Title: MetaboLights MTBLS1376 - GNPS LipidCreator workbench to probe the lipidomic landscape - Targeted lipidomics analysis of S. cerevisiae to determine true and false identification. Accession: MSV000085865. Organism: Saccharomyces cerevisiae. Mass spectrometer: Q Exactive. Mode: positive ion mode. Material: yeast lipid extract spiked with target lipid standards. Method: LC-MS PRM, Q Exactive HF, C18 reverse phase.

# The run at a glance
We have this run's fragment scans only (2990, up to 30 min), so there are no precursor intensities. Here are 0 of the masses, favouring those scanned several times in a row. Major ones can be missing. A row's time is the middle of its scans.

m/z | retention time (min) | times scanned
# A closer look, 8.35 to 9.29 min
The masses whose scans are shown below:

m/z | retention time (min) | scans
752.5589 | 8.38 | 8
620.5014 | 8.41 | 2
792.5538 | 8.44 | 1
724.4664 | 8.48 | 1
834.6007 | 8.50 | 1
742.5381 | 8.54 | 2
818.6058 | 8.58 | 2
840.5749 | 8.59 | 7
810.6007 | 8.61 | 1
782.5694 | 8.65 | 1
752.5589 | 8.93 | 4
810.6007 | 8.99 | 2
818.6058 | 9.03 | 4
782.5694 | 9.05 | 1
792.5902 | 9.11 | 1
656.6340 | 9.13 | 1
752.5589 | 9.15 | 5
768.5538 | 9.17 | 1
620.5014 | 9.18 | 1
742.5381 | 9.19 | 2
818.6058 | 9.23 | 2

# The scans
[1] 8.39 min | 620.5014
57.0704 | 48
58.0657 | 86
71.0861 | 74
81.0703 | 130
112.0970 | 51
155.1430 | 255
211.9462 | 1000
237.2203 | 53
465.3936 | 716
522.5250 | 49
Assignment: Fragments with one fitting formula: 155.1430 C10H19O+, 81.0703 C6H9+. Formula: undetermined. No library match.

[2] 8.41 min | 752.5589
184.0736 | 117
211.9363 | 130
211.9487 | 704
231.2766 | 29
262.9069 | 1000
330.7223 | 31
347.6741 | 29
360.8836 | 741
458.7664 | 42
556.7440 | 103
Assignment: Best ion formula, uncertain: C43H79NO7P+. A better scan would help confirm this. Much of the strong signal is not assigned to this ion.

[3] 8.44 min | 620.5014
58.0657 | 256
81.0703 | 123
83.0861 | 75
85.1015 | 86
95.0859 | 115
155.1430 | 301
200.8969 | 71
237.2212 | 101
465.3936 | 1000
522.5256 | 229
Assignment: Mass differences fit H3PO4 to 522.5256. Ranked ion formulas (unconfirmed): C34H71NO6P+ 0.83. Top candidate: [M+H]+ of C34H70NO6P. Under C34H71NO6P+: fragments: 522.5256 C34H68NO2+, 237.2212 C16H29O+, 155.1430 C10H19O+, 95.0859 C7H11+, 85.1015 C6H13+, 83.0861 C6H11+, 81.0703 C6H9+, 58.0657 C3H8N+. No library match.

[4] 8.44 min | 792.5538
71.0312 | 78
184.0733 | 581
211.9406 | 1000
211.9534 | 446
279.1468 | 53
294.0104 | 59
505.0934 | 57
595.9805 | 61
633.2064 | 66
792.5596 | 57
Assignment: Best ion formula, uncertain: C45H79NO8P+. A better scan would help confirm this. Much of the strong signal is not assigned to this ion.

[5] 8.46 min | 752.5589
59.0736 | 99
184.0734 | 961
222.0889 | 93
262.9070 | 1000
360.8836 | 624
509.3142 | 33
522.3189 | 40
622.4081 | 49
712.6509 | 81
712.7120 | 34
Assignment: Best ion formula, uncertain: C43H79NO7P+. Much of the strong signal is not assigned to this ion.

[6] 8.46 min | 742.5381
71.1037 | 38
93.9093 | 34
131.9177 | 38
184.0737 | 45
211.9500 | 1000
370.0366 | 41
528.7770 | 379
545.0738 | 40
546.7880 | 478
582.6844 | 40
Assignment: Best ion formula, uncertain: C41H77NO8P+. A better scan would help confirm this. Much of the strong signal is not assigned to this ion.

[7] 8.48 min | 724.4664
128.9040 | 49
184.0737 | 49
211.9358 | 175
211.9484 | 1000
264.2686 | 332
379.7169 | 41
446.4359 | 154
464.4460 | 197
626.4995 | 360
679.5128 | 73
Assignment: Best ion formula, uncertain: C36H70NO11S+. A better scan would help confirm this.

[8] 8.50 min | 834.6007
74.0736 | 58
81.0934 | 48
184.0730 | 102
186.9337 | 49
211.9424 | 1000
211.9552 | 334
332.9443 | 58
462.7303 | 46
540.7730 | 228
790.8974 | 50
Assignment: Best ion formula, uncertain: C48H85NO8P+. Much of the strong signal is not assigned to this ion.

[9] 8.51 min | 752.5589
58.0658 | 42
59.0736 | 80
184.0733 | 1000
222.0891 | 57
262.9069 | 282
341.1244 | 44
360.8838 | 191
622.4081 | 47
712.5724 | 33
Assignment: Best ion formula, uncertain: C43H79NO7P+.
Assigned peaks:
  222.0891: C8H17NO4P+
  184.0733: C5H15NO4P+
  58.0658: C3H8N+

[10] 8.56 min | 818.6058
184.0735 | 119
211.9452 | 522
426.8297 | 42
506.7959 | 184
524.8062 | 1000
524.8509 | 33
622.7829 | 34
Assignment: Best ion formula, uncertain: C48H85NO7P+. The call may need more than this one scan. Much of the strong signal is not assigned to this ion.

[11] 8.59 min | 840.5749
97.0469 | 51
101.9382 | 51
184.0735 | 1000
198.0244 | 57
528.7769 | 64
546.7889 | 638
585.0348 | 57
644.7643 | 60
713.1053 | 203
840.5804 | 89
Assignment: Best ion formula, uncertain: C46H83NO10P+.
Assigned peaks:
  840.5804: C46H83NO10P+ (precursor)
  184.0735: C5H15NO4P+

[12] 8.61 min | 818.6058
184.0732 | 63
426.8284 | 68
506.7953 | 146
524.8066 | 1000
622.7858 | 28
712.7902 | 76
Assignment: Best ion formula, uncertain: C48H85NO7P+. The call may need more than this one scan. Much of the strong signal is not assigned to this ion.

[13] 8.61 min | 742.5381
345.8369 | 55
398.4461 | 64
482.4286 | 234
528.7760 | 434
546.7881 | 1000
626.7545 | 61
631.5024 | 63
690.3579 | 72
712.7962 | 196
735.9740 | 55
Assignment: Best ion formula, uncertain: C41H77NO8P+. A better scan would help confirm this. Much of the strong signal is not assigned to this ion.

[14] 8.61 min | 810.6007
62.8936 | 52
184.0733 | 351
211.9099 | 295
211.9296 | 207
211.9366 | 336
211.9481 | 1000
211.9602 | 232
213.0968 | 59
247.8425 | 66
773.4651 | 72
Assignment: Ion formula C46H85NO8P+; adduct and structure open. Much of the strong signal is not assigned to this ion.

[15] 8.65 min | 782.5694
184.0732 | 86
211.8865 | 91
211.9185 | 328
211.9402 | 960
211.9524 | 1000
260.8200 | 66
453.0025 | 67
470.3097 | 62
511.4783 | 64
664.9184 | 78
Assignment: Best ion formula, uncertain: C44H81NO8P+. Much of the strong signal is not assigned to this ion.

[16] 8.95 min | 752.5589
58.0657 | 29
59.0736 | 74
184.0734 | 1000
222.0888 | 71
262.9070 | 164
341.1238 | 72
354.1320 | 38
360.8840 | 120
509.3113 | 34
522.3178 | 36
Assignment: Best ion formula, uncertain: C43H79NO7P+.
Assigned peaks:
  222.0888: C8H17NO4P+
  184.0734: C5H15NO4P+

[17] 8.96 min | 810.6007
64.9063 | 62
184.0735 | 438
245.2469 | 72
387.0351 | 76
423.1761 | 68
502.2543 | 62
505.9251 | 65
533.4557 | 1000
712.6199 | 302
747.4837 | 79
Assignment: Likely formula C46H84NO8P ([M+H]+, ion C46H85NO8P+). Likely class: Glycerophospholipids.
Assigned peaks:
  533.4557: C34H61O4+
  245.2469: C15H33O2+
  184.0735: C5H15NO4P+

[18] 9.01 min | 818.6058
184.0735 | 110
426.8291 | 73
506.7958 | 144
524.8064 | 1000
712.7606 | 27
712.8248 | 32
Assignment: Best ion formula, uncertain: C48H85NO7P+. The call may need more than this one scan. Much of the strong signal is not assigned to this ion.

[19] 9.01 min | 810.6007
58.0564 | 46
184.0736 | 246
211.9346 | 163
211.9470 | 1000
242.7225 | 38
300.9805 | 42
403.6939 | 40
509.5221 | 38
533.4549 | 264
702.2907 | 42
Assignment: Ion formula C46H85NO8P+; adduct and structure open. Much of the strong signal is not assigned to this ion.

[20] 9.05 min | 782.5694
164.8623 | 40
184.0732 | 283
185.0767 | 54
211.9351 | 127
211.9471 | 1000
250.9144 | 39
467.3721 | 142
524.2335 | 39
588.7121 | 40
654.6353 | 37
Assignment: Best ion formula, uncertain: C44H81NO8P+. A better scan would help confirm this. Much of the strong signal is not assigned to this ion.

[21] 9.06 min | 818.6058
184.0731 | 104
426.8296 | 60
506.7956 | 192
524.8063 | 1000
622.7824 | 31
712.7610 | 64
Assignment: Best ion formula, uncertain: C48H85NO7P+. The call may need more than this one scan. Much of the strong signal is not assigned to this ion.

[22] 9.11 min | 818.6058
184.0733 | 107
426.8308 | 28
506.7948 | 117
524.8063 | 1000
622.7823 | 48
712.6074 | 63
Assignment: Best ion formula, uncertain: C48H85NO7P+. The call may need more than this one scan. Much of the strong signal is not assigned to this ion.

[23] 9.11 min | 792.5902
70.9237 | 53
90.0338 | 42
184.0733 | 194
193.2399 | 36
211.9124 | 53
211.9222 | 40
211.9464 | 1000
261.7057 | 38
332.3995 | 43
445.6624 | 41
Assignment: Best ion formula, uncertain: C46H83NO7P+. Much of the strong signal is not assigned to this ion.

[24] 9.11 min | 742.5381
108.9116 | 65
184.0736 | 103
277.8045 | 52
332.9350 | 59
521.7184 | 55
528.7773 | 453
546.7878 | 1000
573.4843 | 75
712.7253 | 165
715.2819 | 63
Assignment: Best ion formula, uncertain: C41H77NO8P+. Much of the strong signal is not assigned to this ion.

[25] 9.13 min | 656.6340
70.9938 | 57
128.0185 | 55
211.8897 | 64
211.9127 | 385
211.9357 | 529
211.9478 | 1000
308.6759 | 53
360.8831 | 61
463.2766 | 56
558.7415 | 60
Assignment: Likely inorganic or metal-containing ion.

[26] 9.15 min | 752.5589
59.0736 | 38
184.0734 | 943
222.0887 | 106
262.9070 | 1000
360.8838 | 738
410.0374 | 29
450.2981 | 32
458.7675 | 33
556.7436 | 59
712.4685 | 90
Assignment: Best ion formula, uncertain: C43H79NO7P+. A better scan would help confirm this. Much of the strong signal is not assigned to this ion.

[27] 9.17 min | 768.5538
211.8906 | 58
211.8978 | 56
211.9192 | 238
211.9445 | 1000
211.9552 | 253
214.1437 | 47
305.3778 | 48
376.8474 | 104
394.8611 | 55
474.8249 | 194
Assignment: Best ion formula, uncertain: C43H79NO8P+. Much of the strong signal is not assigned to this ion.

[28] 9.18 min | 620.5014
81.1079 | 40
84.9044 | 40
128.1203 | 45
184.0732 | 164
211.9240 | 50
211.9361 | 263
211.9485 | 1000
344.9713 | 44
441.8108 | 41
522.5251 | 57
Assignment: Likely inorganic or metal-containing ion.

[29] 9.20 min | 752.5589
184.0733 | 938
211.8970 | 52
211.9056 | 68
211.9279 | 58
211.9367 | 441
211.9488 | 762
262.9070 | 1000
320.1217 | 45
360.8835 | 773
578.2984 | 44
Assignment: Best ion formula, uncertain: C43H79NO7P+. A better scan would help confirm this. Much of the strong signal is not assigned to this ion.

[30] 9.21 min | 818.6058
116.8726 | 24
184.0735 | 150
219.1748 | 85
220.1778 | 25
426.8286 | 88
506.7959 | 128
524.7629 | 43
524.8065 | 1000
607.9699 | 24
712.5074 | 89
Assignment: Best ion formula, uncertain: C48H85NO7P+. The call may need more than this one scan. Much of the strong signal is not assigned to this ion.

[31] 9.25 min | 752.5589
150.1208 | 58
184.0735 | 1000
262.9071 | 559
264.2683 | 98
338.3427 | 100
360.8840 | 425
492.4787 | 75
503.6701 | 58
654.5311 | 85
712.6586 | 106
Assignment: Best ion formula, uncertain: C43H79NO7P+. A better scan would help confirm this.
Assigned peaks:
  492.4787: C32H62NO2+
  338.3427: C22H44NO+
  264.2683: C18H34N+
  184.0735: C5H15NO4P+

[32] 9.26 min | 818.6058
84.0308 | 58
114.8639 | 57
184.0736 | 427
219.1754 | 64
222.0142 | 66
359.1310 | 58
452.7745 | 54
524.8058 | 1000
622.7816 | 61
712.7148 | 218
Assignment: Best ion formula, uncertain: C48H85NO7P+. The call may need more than this one scan. Much of the strong signal is not assigned to this ion.

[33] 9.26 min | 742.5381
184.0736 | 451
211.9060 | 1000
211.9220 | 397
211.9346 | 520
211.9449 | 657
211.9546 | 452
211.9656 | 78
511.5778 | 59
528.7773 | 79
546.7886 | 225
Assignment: Best ion formula, uncertain: C41H77NO8P+. A better scan would help confirm this. Much of the strong signal is not assigned to this ion.

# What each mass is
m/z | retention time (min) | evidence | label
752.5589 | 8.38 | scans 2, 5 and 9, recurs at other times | tentatively C43H79NO7P+ (the spectrum may be mixed) (perhaps background, or a peak's tail)
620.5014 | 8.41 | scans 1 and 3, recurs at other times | unlabelled (perhaps background, or a peak's tail)
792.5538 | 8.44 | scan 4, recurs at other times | tentatively C45H79NO8P+ (the spectrum may be mixed) (perhaps background, or a peak's tail)
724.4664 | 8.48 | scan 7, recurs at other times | tentatively C36H70NO11S+ (perhaps background, or a peak's tail)
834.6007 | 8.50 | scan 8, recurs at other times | tentatively C48H85NO8P+ (the spectrum may be mixed) (perhaps background, or a peak's tail)
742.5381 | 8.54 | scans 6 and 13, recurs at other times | tentatively C41H77NO8P+ (the spectrum may be mixed) (perhaps background, or a peak's tail)
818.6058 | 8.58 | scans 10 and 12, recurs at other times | tentatively C48H85NO7P+ (the spectrum may be mixed) (perhaps background, or a peak's tail)
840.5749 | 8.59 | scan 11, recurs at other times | tentatively C46H83NO10P+ (perhaps background, or a peak's tail)
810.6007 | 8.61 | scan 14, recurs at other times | probably C46H85NO8P+ (the spectrum may be mixed) (perhaps background, or a peak's tail)
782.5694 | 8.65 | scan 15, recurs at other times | tentatively C44H81NO8P+ (the spectrum may be mixed) (perhaps background, or a peak's tail)
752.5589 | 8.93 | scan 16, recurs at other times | tentatively C43H79NO7P+ (perhaps background, or a peak's tail)
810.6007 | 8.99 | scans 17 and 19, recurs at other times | probably C46H84NO8P [M+H]+ (perhaps background, or a peak's tail)
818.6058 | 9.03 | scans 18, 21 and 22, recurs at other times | tentatively C48H85NO7P+ (the spectrum may be mixed) (perhaps background, or a peak's tail)
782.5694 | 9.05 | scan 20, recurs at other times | tentatively C44H81NO8P+ (the spectrum may be mixed) (perhaps background, or a peak's tail)
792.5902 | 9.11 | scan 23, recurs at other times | tentatively C46H83NO7P+ (the spectrum may be mixed) (perhaps background, or a peak's tail)
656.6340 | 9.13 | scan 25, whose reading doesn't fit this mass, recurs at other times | unlabelled (perhaps background, or a peak's tail)
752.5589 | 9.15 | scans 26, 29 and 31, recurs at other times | tentatively C43H79NO7P+ (the spectrum may be mixed) (perhaps background, or a peak's tail)
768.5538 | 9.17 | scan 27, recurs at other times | tentatively C43H79NO8P+ (the spectrum may be mixed) (perhaps background, or a peak's tail)
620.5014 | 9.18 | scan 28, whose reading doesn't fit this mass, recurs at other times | unlabelled (perhaps background, or a peak's tail)
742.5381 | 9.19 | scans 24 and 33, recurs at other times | tentatively C41H77NO8P+ (the spectrum may be mixed) (perhaps background, or a peak's tail)
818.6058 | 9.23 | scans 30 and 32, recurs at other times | tentatively C48H85NO7P+ (the spectrum may be mixed) (perhaps background, or a peak's tail)